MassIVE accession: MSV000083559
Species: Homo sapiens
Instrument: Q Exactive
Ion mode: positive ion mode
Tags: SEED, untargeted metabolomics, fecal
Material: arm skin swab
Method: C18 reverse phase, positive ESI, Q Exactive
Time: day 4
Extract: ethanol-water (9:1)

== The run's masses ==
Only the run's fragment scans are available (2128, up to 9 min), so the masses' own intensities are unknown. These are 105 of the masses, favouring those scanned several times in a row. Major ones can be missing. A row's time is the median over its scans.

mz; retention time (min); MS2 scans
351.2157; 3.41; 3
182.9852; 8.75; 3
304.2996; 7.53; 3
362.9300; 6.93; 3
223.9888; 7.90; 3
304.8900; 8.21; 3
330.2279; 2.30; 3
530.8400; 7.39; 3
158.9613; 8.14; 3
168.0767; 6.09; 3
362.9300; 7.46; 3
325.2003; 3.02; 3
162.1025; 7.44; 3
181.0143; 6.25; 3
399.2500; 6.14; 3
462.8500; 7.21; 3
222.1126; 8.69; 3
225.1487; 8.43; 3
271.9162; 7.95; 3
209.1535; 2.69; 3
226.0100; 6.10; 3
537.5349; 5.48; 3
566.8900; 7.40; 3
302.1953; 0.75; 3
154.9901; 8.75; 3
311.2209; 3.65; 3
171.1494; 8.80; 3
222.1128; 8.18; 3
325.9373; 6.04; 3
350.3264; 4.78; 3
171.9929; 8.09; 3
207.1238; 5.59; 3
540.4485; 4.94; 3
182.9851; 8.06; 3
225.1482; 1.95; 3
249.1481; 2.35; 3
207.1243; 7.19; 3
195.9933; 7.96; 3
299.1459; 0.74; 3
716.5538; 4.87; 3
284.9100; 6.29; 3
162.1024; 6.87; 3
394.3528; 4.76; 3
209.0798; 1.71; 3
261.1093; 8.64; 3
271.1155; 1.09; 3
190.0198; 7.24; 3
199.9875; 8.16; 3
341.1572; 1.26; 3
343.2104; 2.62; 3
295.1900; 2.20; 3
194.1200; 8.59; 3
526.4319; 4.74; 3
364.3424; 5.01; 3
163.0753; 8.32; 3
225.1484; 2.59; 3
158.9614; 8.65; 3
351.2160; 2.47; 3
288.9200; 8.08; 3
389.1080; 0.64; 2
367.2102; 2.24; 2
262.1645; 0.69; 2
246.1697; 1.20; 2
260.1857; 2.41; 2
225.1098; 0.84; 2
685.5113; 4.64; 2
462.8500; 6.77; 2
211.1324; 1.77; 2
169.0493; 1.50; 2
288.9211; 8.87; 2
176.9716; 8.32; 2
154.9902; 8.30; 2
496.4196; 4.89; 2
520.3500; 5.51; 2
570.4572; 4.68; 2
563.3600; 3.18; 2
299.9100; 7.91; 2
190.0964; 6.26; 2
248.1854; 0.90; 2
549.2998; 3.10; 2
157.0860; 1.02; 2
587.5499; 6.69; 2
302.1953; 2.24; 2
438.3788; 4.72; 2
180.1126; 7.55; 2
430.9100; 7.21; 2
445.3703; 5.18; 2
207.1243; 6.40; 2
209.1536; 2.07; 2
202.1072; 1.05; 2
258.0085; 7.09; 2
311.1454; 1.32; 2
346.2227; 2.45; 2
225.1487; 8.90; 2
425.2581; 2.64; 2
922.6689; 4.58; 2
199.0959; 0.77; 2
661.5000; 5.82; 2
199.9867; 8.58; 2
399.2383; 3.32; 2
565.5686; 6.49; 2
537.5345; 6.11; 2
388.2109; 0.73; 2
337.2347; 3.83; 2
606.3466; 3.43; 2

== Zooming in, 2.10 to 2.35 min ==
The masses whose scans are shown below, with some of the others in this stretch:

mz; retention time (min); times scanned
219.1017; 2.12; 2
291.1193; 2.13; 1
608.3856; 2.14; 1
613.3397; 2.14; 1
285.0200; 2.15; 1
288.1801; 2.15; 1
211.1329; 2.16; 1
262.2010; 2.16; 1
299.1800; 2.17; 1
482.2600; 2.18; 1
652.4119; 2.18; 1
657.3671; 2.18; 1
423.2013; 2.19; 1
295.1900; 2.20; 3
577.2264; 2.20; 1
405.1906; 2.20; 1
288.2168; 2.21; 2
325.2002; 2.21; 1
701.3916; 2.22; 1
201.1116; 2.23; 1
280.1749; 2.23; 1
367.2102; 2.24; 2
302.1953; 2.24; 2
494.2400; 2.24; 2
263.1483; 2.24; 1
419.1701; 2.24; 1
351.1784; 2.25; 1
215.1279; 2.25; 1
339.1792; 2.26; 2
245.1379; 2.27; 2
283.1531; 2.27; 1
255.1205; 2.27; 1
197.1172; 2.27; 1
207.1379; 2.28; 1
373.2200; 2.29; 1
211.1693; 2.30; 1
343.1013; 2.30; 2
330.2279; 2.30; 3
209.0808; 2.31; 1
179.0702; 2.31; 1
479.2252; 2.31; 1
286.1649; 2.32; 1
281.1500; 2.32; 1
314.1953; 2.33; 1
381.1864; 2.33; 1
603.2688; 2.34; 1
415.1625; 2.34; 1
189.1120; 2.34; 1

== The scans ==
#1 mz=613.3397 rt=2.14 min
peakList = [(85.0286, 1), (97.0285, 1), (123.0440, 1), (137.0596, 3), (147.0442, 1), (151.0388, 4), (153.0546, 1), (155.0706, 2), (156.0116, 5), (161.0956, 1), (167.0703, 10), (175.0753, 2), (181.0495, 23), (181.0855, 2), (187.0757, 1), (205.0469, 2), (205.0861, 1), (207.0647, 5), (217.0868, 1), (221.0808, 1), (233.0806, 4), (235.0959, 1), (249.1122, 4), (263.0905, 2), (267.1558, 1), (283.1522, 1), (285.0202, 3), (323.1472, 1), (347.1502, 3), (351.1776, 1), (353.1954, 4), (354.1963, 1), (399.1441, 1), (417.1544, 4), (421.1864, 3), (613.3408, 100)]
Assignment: HO-PEG13-OH, OCCOCCOCCOCCOCCOCCOCCOCCOCCOCCOCCOCCOCCO; C26H54O14, [M+Na]+. No standard was run. Estimated probability 0.91. Class: Organooxygen compounds. Another ion of the same compound would help confirm this.
Peak formulas, by exact mass:
- 137.0596 C8H9O2+
- 151.0388 C8H7O3+
- 155.0706 C8H11O3+
- 167.0703 C9H11O3+
- 175.0753 C11H11O2+
- 181.0495 C9H9O4+
- 181.0855 C10H13O3+
- 207.0647 C11H11O4+
- 233.0806 C13H13O4+
- 249.1122 C14H17O4+
- 613.3408 C26H54NaO14+ (precursor)

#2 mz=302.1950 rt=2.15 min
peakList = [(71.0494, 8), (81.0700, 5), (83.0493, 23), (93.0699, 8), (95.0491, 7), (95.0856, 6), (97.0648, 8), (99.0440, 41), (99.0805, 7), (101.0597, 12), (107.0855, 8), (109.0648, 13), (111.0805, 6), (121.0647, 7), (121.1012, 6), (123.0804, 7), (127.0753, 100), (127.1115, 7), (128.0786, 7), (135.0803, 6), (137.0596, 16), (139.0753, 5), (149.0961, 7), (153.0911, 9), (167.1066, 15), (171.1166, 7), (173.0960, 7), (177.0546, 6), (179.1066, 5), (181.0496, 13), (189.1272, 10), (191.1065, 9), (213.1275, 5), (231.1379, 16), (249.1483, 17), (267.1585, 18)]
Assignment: Ion C15H28NO5+, likely [M+NH4]+ of C15H24O5; structure open. Estimated probability 0.97.
Peak formulas, by exact mass:
- 71.0494 C4H7O+
- 81.0700 C6H9+
- 83.0493 C5H7O+
- 93.0699 C7H9+
- 95.0491 C6H7O+
- 95.0856 C7H11+
- 97.0648 C6H9O+
- 99.0440 C5H7O2+
- 99.0805 C6H11O+
- 101.0597 C5H9O2+
- 107.0855 C8H11+
- 109.0648 C7H9O+
- 111.0805 C7H11O+
- 121.0647 C8H9O+
- 127.0753 C7H11O2+
- 127.1115 C8H15O+
- 137.0596 C8H9O2+
- 139.0753 C8H11O2+
- 153.0911 C9H13O2+
- 167.1066 C10H15O2+
- 171.1166 C13H15+
- 173.0960 C12H13O+
- 189.1272 C13H17O+
- 191.1065 C12H15O2+
- 213.1275 C15H17O+
- 231.1379 C15H19O2+
- 249.1483 C15H21O3+
- 267.1585 C15H23O4+
Candidates for C15H24O5 [M+NH4]+, with the chance of each:
- 14-hydroxypentadecane-2,5,8,11-tetrone, CC(=O)CCC(=O)CCC(=O)CCC(=O)CCC(C)O 0.15
- none of these 0.85

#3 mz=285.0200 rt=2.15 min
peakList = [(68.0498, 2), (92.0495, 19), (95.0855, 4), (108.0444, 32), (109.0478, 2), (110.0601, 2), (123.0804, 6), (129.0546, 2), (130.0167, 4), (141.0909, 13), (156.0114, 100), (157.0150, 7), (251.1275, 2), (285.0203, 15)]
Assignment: [M+H]+, C10H9ClN4O2S, Nc1ccc(S(=O)(=O)Nc2ccc(Cl)nn2)cc1, Sulfachloropyridazine [level 2] Could also be Sulfaclozine (Nc1ccc(S(=O)(=O)Nc2cncc(Cl)n2)cc1). Compound class: Benzenoids > Benzene and substituted derivatives.
Peak formulas, by exact mass:
- 68.0498 C4H6N+
- 92.0495 C6H6N+
- 108.0444 C6H6NO+
- 110.0601 C6H8NO+
- 130.0167 C4H5ClN3+
- 156.0114 C6H6NO2S+
- 285.0203 C10H10ClN4O2S+ (precursor)

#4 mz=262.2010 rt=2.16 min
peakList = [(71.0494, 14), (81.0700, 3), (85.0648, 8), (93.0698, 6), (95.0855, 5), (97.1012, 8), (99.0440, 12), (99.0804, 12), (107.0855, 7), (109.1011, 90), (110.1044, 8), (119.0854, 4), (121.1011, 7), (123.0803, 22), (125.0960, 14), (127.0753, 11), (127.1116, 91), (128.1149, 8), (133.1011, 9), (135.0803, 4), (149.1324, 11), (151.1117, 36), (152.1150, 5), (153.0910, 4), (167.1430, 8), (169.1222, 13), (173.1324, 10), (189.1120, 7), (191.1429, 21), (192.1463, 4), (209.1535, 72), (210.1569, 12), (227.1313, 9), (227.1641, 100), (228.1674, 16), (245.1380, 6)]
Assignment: Ion C13H28NO4+, likely [M+NH4]+ of C13H24O4; structure open. Estimated probability 0.99.
Peak formulas, by exact mass:
- 71.0494 C4H7O+
- 85.0648 C5H9O+
- 93.0698 C7H9+
- 95.0855 C7H11+
- 97.1012 C7H13+
- 99.0440 C5H7O2+
- 99.0804 C6H11O+
- 107.0855 C8H11+
- 109.1011 C8H13+
- 119.0854 C9H11+
- 127.0753 C7H11O2+
- 127.1116 C8H15O+
- 149.1324 C11H17+
- 151.1117 C10H15O+
- 167.1430 C11H19O+
- 169.1222 C10H17O2+
- 173.1324 C13H17+
- 189.1120 C9H17O4+
- 191.1429 C13H19O+
- 209.1535 C13H21O2+
- 227.1641 C13H23O3+
Candidates for C13H24O4 [M+NH4]+, with the chance of each:
- CC(=O)CCC(O)C1(C)CCC(C(C)(C)O)O1 0.11
- none of these 0.89

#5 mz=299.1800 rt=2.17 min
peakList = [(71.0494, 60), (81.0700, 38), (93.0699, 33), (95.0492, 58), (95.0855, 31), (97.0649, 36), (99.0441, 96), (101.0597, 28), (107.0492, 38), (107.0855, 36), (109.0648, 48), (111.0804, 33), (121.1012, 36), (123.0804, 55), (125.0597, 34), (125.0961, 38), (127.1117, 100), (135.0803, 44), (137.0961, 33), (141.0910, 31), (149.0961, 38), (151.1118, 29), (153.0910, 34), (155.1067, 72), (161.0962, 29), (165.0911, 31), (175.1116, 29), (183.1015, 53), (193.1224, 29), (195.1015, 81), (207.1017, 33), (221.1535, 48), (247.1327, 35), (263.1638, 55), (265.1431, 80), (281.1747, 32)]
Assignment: Small ions: 107.0855 C8H11+, 95.0855 C7H11+, 93.0699 C7H9+, 81.0700 C6H9+, 71.0494 C4H7O+. No confident formula. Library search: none.

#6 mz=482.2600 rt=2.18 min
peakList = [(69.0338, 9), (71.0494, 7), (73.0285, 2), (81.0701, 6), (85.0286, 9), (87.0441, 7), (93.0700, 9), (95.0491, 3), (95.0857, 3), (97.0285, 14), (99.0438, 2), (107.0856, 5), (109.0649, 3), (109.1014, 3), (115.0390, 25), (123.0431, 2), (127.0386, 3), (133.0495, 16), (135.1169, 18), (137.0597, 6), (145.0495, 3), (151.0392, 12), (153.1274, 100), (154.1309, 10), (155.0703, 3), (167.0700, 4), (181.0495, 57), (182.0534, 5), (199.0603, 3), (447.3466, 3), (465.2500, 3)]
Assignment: Ion C21H40NO11+, likely [M+NH4]+ of C21H36O11; structure open. Estimated probability 0.97.
Peak formulas, by exact mass:
- 69.0338 C4H5O+
- 71.0494 C4H7O+
- 81.0701 C6H9+
- 85.0286 C4H5O2+
- 87.0441 C4H7O2+
- 93.0700 C7H9+
- 97.0285 C5H5O2+
- 107.0856 C8H11+
- 115.0390 C5H7O3+
- 133.0495 C5H9O4+
- 135.1169 C10H15+
- 137.0597 C8H9O2+
- 151.0392 C8H7O3+
- 153.1274 C10H17O+
- 167.0700 C9H11O3+
- 181.0495 C9H9O4+
Candidates for C21H36O11 [M+NH4]+, with the chance of each:
- C=CC1(C)CCC(C(C)(C)OC2OC(COC3OCC(O)(CO)C3O)C(O)C(O)C2O)O1 0.13
- CC1(C)C2CCC(O)(COC3OC(COC4OCC(O)(CO)C4O)C(O)C(O)C3O)C1C2 0.04
- CC1(C)OC2(C)CCC1CC2OC1OC(COC2OCC(O)(CO)C2O)C(O)C(O)C1O 0.04
- Linalool oxide D 3-[apiosyl-(1->6)-glucoside], C=CC1(C)CCC(OC2OC(COC3OCC(O)(CO)C3O)C(O)C(O)C2O)C(C)(C)O1 0.04
- none of these 0.75

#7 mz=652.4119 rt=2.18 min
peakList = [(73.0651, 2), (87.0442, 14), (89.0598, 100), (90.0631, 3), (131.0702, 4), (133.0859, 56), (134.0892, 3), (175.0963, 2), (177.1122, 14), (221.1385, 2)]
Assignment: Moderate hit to HO-PEG14-OH, O(CCOCCOCCOCCOCCO)CCOCCOCCOCCOCCOCCOCCOCCOCCO; C28H58O15 as [M+NH4]+. The formula is firmer than the structure.
Peak formulas, by exact mass:
- 73.0651 C4H9O+
- 87.0442 C4H7O2+
- 89.0598 C4H9O2+
- 131.0702 C6H11O3+
- 175.0963 C8H15O4+
- 177.1122 C8H17O4+
- 221.1385 C10H21O5+

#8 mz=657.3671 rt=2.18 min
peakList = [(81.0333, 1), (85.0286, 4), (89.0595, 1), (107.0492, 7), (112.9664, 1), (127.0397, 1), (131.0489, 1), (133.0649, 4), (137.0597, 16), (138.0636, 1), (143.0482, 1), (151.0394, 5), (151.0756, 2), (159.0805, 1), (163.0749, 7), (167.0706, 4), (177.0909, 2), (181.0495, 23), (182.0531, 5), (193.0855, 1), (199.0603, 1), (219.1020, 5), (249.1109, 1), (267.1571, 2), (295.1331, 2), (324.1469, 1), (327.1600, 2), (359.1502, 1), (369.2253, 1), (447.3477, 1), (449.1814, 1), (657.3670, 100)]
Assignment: Appears at about the same time as scan 7, and together they fit one molecule, C28H58O15, as [M+NH4]+ there and [M+Na]+ here. Likely HO-PEG14-OH, OCCOCCOCCOCCOCCOCCOCCOCCOCCOCCOCCOCCOCCOCCO (C28H58O15, [M+Na]+). This scan alone may not settle the call. Estimated probability 0.72.
Peak formulas, by exact mass:
- 81.0333 C5H5O+
- 85.0286 C4H5O2+
- 89.0595 C4H9O2+ (*CCOCCO)
- 107.0492 C7H7O+
- 127.0397 C6H7O3+
- 131.0489 C9H7O+
- 133.0649 C9H9O+
- 137.0597 C8H9O2+
- 151.0394 C8H7O3+
- 151.0756 C9H11O2+
- 159.0805 C11H11O+
- 163.0749 C10H11O2+
- 167.0706 C9H11O3+
- 177.0909 C11H13O2+
- 181.0495 C9H9O4+
- 193.0855 C11H13O3+
- 199.0603 C9H11O5+
- 219.1020 C13H15O3+
- 295.1331 C19H19O3+
- 327.1600 C20H23O4+
- 359.1502 C20H23O6+
- 657.3670 C28H58NaO15+ (precursor)
Candidates for C28H58O15 [M+Na]+, with the chance of each:
- HO-PEG14-OH, OCCOCCOCCOCCOCCOCCOCCOCCOCCOCCOCCOCCOCCOCCO 0.72
- none of these 0.28

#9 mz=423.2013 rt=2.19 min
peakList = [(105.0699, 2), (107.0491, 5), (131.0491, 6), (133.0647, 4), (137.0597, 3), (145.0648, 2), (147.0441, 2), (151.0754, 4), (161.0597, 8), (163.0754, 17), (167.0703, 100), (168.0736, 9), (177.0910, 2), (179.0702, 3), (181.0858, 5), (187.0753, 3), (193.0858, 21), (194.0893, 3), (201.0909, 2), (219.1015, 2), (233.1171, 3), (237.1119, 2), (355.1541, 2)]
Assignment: [M+H]+ of C22H30O8; best candidate, uncertain: 5,5'-Dimethoxysecoisolariciresinol, COc1cc(CC(CO)C(CO)Cc2cc(OC)c(O)c(OC)c2)cc(OC)c1O. Estimated probability 0.56.
Peak formulas, by exact mass:
- 107.0491 C7H7O+
- 131.0491 C9H7O+
- 161.0597 C10H9O2+
- 163.0754 C10H11O2+
- 167.0703 C9H11O3+
- 181.0858 C10H13O3+
- 193.0858 C11H13O3+
Candidates for C22H30O8 [M+H]+, with the chance of each:
- 5,5'-Dimethoxysecoisolariciresinol, COc1cc(CC(CO)C(CO)Cc2cc(OC)c(O)c(OC)c2)cc(OC)c1O 0.56
- COc1cc(CC(O)C(O)CC(O)CCc2cc(OC)c(O)c(OC)c2)ccc1O 0.04
- none of these 0.40

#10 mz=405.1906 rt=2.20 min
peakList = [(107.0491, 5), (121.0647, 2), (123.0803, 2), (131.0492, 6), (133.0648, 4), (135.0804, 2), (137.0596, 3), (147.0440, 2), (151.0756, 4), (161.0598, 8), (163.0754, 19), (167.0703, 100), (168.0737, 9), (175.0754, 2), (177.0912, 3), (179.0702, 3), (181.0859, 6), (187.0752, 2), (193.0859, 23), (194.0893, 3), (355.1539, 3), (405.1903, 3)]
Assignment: Elutes with scan 9, and together they fit one molecule, C22H30O8, as [M+H]+ there and [M+H-H2O]+ here. That would make the ion C22H29O7+.
Peak formulas, by exact mass:
- 107.0491 C7H7O+
- 131.0492 C9H7O+
- 151.0756 C9H11O2+
- 161.0598 C10H9O2+
- 163.0754 C10H11O2+
- 167.0703 C9H11O3+
- 181.0859 C10H13O3+
- 193.0859 C11H13O3+
- 405.1903 C22H29O7+ (precursor)

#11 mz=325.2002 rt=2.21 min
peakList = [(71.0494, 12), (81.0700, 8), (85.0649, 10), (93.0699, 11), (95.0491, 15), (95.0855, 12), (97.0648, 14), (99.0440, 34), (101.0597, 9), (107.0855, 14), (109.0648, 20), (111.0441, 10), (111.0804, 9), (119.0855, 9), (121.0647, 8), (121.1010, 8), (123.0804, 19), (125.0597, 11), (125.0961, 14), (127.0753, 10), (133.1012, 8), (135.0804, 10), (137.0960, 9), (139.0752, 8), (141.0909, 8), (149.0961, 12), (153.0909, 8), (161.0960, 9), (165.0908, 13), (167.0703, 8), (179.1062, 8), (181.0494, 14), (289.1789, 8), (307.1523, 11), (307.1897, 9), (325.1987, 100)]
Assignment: Ion formula C18H29O5+; adduct and structure open. Estimated probability 0.92.
Peak formulas, by exact mass:
- 71.0494 C4H7O+
- 81.0700 C6H9+
- 85.0649 C5H9O+
- 93.0699 C7H9+
- 95.0491 C6H7O+
- 95.0855 C7H11+
- 97.0648 C6H9O+
- 99.0440 C5H7O2+
- 101.0597 C5H9O2+
- 107.0855 C8H11+
- 109.0648 C7H9O+
- 111.0441 C6H7O2+
- 111.0804 C7H11O+
- 119.0855 C9H11+
- 121.0647 C8H9O+
- 125.0597 C7H9O2+
- 127.0753 C7H11O2+
- 137.0960 C9H13O+
- 139.0752 C8H11O2+
- 141.0909 C8H13O2+
- 153.0909 C9H13O2+
- 161.0960 C11H13O+
- 165.0908 C10H13O2+
- 167.0703 C9H11O3+
- 179.1062 C11H15O2+
- 181.0494 C9H9O4+
- 289.1789 C18H25O3+
- 307.1897 C18H27O4+
- 325.1987 C18H29O5+ (precursor)

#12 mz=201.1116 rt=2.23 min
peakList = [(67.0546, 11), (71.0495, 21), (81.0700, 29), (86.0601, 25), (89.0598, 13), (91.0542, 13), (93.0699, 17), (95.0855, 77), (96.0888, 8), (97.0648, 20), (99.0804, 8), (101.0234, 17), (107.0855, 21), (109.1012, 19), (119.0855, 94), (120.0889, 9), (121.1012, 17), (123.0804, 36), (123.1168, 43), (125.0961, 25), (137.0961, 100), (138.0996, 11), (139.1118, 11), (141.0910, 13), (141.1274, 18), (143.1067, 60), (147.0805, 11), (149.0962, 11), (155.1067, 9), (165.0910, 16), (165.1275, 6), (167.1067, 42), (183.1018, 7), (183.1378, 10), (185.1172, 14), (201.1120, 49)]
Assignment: Ion formula C10H17O4+; adduct and structure open. Estimated probability 0.98.
Peak formulas, by exact mass:
- 67.0546 C5H7+
- 71.0495 C4H7O+
- 81.0700 C6H9+
- 89.0598 C4H9O2+
- 91.0542 C7H7+
- 93.0699 C7H9+
- 95.0855 C7H11+
- 97.0648 C6H9O+
- 99.0804 C6H11O+
- 101.0234 C4H5O3+
- 107.0855 C8H11+
- 109.1012 C8H13+
- 119.0855 C9H11+
- 123.1168 C9H15+
- 137.0961 C9H13O+
- 139.1118 C9H15O+
- 141.0910 C8H13O2+
- 143.1067 C8H15O2+
- 147.0805 C10H11O+
- 155.1067 C9H15O2+
- 165.0910 C10H13O2+
- 183.1018 C10H15O3+
- 201.1120 C10H17O4+ (precursor)

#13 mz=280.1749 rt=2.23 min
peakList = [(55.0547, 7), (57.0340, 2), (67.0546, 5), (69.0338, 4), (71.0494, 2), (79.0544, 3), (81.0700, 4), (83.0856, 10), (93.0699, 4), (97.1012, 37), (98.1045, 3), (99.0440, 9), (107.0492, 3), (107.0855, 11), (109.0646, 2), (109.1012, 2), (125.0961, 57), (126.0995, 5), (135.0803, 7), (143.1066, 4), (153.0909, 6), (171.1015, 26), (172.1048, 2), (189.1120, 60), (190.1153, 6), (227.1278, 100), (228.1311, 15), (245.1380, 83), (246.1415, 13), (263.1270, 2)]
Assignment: Ion C12H26NO6+, likely [M+NH4]+ of C12H22O6; structure open. Estimated probability 1.00.
Peak formulas, by exact mass:
- 55.0547 C4H7+
- 67.0546 C5H7+
- 83.0856 C6H11+
- 97.1012 C7H13+
- 99.0440 C5H7O2+
- 107.0855 C8H11+
- 143.1066 C8H15O2+
- 153.0909 C9H13O2+
- 171.1015 C9H15O3+
- 189.1120 C9H17O4+
- 227.1278 C12H19O4+
- 245.1380 C12H21O5+

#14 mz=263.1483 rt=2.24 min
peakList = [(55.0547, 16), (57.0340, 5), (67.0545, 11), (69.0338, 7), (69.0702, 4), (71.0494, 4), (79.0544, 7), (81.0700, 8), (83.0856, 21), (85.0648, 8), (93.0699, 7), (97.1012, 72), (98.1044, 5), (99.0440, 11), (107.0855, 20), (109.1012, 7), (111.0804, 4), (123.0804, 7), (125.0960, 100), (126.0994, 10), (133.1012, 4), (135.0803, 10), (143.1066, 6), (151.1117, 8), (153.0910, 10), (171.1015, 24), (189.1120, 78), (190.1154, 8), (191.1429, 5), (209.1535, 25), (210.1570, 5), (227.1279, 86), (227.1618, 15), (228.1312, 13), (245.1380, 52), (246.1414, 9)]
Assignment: Elutes with scan 13, and the two masses fit one molecule, C12H22O6, as [M+NH4]+ there and [M+H]+ here. C12H22O6, [M+H]+: MG 9:1;O2 or an isomer (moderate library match).
Peak formulas, by exact mass:
- 55.0547 C4H7+
- 57.0340 C3H5O+
- 67.0545 C5H7+
- 69.0338 C4H5O+
- 69.0702 C5H9+
- 79.0544 C6H7+
- 81.0700 C6H9+
- 83.0856 C6H11+
- 93.0699 C7H9+
- 97.1012 C7H13+
- 107.0855 C8H11+
- 109.1012 C8H13+
- 111.0804 C7H11O+
- 143.1066 C8H15O2+
- 153.0910 C9H13O2+
- 171.1015 C9H15O3+
- 189.1120 C9H17O4+
- 227.1279 C12H19O4+
- 245.1380 C12H21O5+

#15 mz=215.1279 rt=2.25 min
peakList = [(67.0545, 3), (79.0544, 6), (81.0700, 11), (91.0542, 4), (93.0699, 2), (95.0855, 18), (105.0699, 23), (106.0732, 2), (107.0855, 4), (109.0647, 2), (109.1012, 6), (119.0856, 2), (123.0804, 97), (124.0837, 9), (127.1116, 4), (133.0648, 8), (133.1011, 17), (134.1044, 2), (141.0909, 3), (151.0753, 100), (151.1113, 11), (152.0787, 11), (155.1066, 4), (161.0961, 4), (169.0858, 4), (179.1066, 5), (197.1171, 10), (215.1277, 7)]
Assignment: Ion formula C11H19O4+; adduct and structure open. Estimated probability 1.00.
Peak formulas, by exact mass:
- 79.0544 C6H7+
- 81.0700 C6H9+
- 95.0855 C7H11+
- 105.0699 C8H9+
- 107.0855 C8H11+
- 109.1012 C8H13+
- 133.0648 C9H9O+
- 151.0753 C9H11O2+
- 151.1113 C10H15O+
- 169.0858 C9H13O3+
- 179.1066 C11H15O2+
- 197.1171 C11H17O3+
- 215.1277 C11H19O4+ (precursor)

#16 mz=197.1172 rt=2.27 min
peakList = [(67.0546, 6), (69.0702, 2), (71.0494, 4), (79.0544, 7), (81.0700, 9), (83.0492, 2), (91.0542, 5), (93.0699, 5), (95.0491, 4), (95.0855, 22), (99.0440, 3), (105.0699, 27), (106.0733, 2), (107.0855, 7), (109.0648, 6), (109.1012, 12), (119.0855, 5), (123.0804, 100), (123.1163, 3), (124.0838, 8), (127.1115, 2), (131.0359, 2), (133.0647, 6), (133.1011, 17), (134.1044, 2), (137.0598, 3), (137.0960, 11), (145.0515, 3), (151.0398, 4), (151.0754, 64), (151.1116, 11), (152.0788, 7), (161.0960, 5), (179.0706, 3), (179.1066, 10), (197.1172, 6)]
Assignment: Ion formula C11H17O3+; adduct and structure open. Estimated probability 1.00.
Peak formulas, by exact mass:
- 67.0546 C5H7+
- 79.0544 C6H7+
- 81.0700 C6H9+
- 91.0542 C7H7+
- 93.0699 C7H9+
- 95.0491 C6H7O+
- 95.0855 C7H11+
- 105.0699 C8H9+
- 107.0855 C8H11+
- 109.0648 C7H9O+
- 109.1012 C8H13+
- 119.0855 C9H11+
- 133.0647 C9H9O+
- 137.0960 C9H13O+
- 151.0754 C9H11O2+
- 151.1116 C10H15O+
- 161.0960 C11H13O+
- 179.1066 C11H15O2+
- 197.1172 C11H17O3+ (precursor)

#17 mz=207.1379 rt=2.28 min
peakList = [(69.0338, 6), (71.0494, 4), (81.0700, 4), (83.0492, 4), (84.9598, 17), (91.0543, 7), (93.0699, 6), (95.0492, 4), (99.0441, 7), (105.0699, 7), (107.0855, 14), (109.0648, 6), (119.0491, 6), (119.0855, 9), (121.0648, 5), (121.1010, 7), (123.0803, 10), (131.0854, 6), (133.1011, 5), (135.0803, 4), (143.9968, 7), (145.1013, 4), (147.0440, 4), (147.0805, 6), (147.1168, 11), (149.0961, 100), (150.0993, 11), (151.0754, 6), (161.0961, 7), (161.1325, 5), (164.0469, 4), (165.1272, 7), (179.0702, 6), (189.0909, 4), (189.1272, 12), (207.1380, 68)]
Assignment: Ion formula C13H19O2+; adduct and structure open. Estimated probability 1.00.
Peak formulas, by exact mass:
- 69.0338 C4H5O+
- 83.0492 C5H7O+
- 91.0543 C7H7+
- 93.0699 C7H9+
- 99.0441 C5H7O2+
- 105.0699 C8H9+
- 107.0855 C8H11+
- 109.0648 C7H9O+
- 119.0491 C8H7O+
- 119.0855 C9H11+
- 121.0648 C8H9O+
- 131.0854 C10H11+
- 147.0805 C10H11O+
- 147.1168 C11H15+
- 151.0754 C9H11O2+
- 161.0961 C11H13O+
- 161.1325 C12H17+
- 165.1272 C11H17O+
- 189.1272 C13H17O+
- 207.1380 C13H19O2+ (precursor)

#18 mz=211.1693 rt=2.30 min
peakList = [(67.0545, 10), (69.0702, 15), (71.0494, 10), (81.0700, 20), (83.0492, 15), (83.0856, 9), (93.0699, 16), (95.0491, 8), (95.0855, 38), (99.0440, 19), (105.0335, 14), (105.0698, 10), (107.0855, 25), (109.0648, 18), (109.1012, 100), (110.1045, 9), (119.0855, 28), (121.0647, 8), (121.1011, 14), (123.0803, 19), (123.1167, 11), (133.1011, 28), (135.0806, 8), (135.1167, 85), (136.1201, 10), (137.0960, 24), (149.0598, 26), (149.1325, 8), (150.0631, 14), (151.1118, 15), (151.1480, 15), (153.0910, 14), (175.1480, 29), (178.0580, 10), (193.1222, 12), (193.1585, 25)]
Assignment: Ion formula C13H23O2+; adduct and structure open. Estimated probability 1.00.
Peak formulas, by exact mass:
- 67.0545 C5H7+
- 69.0702 C5H9+
- 71.0494 C4H7O+
- 81.0700 C6H9+
- 83.0492 C5H7O+
- 83.0856 C6H11+
- 93.0699 C7H9+
- 95.0491 C6H7O+
- 95.0855 C7H11+
- 99.0440 C5H7O2+
- 105.0698 C8H9+
- 107.0855 C8H11+
- 109.0648 C7H9O+
- 109.1012 C8H13+
- 123.1167 C9H15+
- 135.1167 C10H15+
- 137.0960 C9H13O+
- 149.1325 C11H17+
- 151.1118 C10H15O+
- 151.1480 C11H19+
- 153.0910 C9H13O2+
- 175.1480 C13H19+
- 193.1585 C13H21O+

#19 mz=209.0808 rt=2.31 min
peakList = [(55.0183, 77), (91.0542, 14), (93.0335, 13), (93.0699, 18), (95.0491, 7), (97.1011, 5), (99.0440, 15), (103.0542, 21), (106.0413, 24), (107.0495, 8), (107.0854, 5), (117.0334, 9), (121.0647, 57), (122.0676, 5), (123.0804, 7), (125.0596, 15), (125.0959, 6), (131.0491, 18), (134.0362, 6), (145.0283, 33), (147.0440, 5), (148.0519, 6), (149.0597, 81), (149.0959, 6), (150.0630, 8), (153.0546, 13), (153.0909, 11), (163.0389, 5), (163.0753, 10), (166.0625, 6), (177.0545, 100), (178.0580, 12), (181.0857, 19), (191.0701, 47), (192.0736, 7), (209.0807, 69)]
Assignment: Tentative: Sinapaldehyde (C11H12O4, [M+H]+), c1(OC)cc(C=CC=O)cc(OC)c1O, or a close isomer. Compound class: Phenols.
Peak formulas, by exact mass:
- 55.0183 C3H3O+
- 91.0542 C7H7+
- 93.0699 C7H9+
- 103.0542 C8H7+
- 107.0495 C7H7O+
- 117.0334 C8H5O+
- 121.0647 C8H9O+
- 131.0491 C9H7O+
- 145.0283 C9H5O2+
- 147.0440 C9H7O2+
- 149.0597 C9H9O2+
- 153.0546 C8H9O3+
- 177.0545 C10H9O3+
- 191.0701 C11H11O3+
- 209.0807 C11H13O4+ (precursor)

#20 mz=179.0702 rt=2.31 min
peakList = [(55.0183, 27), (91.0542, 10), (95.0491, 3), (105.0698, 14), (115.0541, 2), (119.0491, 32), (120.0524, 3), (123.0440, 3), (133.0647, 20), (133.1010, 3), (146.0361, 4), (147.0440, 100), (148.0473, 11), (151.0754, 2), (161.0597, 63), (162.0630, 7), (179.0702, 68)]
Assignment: C10H10O3, seen as [M+H]+. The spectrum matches Coniferyl aldehyde, COc1cc(C=CC=O)ccc1O (MSI level 2).
Peak formulas, by exact mass:
- 55.0183 C3H3O+
- 91.0542 C7H7+ benzyl/tropylium
- 95.0491 C6H7O+
- 105.0698 C8H9+
- 115.0541 C9H7+
- 119.0491 C8H7O+
- 123.0440 C7H7O2+ (*c1ccc(O)c(OC)c1)
- 133.0647 C9H9O+
- 147.0440 C9H7O2+ coumaroyl acylium
- 151.0754 C9H11O2+
- 161.0597 C10H9O2+
- 179.0702 C10H11O3+ (precursor)

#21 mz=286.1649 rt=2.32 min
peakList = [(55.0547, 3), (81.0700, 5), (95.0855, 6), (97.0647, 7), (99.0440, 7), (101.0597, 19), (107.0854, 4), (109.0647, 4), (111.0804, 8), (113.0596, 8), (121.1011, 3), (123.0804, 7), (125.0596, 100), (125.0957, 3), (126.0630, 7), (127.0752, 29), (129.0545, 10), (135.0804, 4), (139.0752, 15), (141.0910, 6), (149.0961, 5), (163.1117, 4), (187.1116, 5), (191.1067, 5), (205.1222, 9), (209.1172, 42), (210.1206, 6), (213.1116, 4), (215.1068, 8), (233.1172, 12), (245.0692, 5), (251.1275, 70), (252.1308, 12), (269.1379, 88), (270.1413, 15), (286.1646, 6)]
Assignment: Ion C14H24NO5+, likely [M+NH4]+ of C14H20O5; structure open. Estimated probability 0.98.
Peak formulas, by exact mass:
- 81.0700 C6H9+
- 95.0855 C7H11+
- 97.0647 C6H9O+
- 99.0440 C5H7O2+
- 101.0597 C5H9O2+
- 111.0804 C7H11O+
- 113.0596 C6H9O2+
- 125.0596 C7H9O2+
- 127.0752 C7H11O2+
- 129.0545 C6H9O3+
- 139.0752 C8H11O2+
- 141.0910 C8H13O2+
- 187.1116 C13H15O+
- 191.1067 C12H15O2+
- 205.1222 C13H17O2+
- 209.1172 C12H17O3+
- 213.1116 C11H17O4+
- 215.1068 C14H15O2+
- 233.1172 C14H17O3+
- 251.1275 C14H19O4+
- 269.1379 C14H21O5+
- 286.1646 C14H24NO5+ (precursor)
Candidates for C14H20O5 [M+NH4]+, with the chance of each:
- CC1(C2CCC(C3(C)CCC(=O)O3)O2)CCC(=O)O1 0.47
- none of these 0.53

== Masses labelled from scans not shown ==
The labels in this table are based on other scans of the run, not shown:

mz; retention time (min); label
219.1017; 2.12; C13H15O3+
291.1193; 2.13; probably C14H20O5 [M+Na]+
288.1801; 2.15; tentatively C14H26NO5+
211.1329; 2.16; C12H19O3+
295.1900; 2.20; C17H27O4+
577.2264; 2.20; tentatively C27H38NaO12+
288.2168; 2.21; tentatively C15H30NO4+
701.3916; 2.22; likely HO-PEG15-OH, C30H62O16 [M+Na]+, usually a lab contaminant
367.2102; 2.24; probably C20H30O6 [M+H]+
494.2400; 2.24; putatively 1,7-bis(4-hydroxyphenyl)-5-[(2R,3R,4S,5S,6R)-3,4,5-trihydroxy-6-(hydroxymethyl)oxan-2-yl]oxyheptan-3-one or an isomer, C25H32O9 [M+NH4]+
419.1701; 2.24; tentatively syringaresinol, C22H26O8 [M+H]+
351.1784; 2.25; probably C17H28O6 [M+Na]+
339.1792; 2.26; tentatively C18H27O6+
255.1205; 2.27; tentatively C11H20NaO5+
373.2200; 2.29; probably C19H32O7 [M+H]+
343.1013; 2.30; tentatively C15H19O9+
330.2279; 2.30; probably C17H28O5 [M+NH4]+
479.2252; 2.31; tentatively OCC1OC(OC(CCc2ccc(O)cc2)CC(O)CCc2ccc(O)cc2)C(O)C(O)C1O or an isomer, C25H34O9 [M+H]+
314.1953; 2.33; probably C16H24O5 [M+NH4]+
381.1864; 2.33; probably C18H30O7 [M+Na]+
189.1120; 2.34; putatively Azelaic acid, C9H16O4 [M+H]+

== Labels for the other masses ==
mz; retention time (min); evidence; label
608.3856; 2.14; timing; probably [M+NH4]+ of the molecule that gives 613.3397 (likely HO-PEG13-OH), usually a lab contaminant
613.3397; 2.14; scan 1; likely HO-PEG13-OH, C26H54O14 [M+Na]+, usually a lab contaminant
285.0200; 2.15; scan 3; putatively Sulfachloropyridazine or an isomer, C10H9ClN4O2S [M+H]+, often an added standard
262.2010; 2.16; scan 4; probably C13H24O4 [M+NH4]+
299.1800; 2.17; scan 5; not assigned
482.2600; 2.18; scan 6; probably C21H36O11 [M+NH4]+
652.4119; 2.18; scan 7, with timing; probably [M+NH4]+ of the molecule that gives 657.3671 (likely HO-PEG14-OH), usually a lab contaminant
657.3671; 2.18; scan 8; likely HO-PEG14-OH, C28H58O15 [M+Na]+, usually a lab contaminant
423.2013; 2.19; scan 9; tentatively 5,5'-Dimethoxysecoisolariciresinol, C22H30O8 [M+H]+
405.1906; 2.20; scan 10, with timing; probably [M+H-H2O]+ of the molecule that gives 423.2013 (tentatively 5,5'-Dimethoxysecoisolariciresinol)
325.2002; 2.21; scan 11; C18H29O5+
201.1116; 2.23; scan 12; C10H17O4+
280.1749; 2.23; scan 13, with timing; probably [M+NH4]+ of the molecule that gives 263.1483 (tentatively MG 9:1;O2 or an isomer)
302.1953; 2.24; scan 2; probably C15H24O5 [M+NH4]+
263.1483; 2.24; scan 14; tentatively MG 9:1;O2 or an isomer, C12H22O6 [M+H]+
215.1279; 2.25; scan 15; C11H19O4+
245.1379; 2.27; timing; probably [M+H-H2O]+ of the molecule that gives 263.1483 (tentatively MG 9:1;O2 or an isomer)
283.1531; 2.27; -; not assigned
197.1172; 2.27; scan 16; C11H17O3+
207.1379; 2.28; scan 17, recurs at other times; C13H19O2+ (perhaps background, or a peak's tail)
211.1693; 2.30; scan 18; C13H23O2+
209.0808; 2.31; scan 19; tentatively Sinapaldehyde or an isomer, C11H12O4 [M+H]+
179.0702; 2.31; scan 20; putatively Coniferyl aldehyde, C10H10O3 [M+H]+
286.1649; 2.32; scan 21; probably C14H20O5 [M+NH4]+
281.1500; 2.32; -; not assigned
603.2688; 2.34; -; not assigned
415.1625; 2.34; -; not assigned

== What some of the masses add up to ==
- At 2.14 min, 2 masses probably come from one molecule, likely HO-PEG13-OH (C26H54O14), usually a lab contaminant: 613.3397 [M+Na]+ and 608.3856 [M+NH4]+.
- At 2.18 min, 2 masses probably come from one molecule, likely HO-PEG14-OH (C28H58O15), usually a lab contaminant: 657.3671 [M+Na]+ and 652.4119 [M+NH4]+.
- At 2.19 min, 2 masses probably come from one molecule, tentatively 5,5'-Dimethoxysecoisolariciresinol (C22H30O8): 423.2013 [M+H]+ and 405.1906 [M+H-H2O]+.
- At 2.24 min, 3 masses probably come from one molecule, tentatively MG 9:1;O2 or an isomer (C12H22O6): 263.1483 [M+H]+, 280.1749 [M+NH4]+ and 245.1379 [M+H-H2O]+.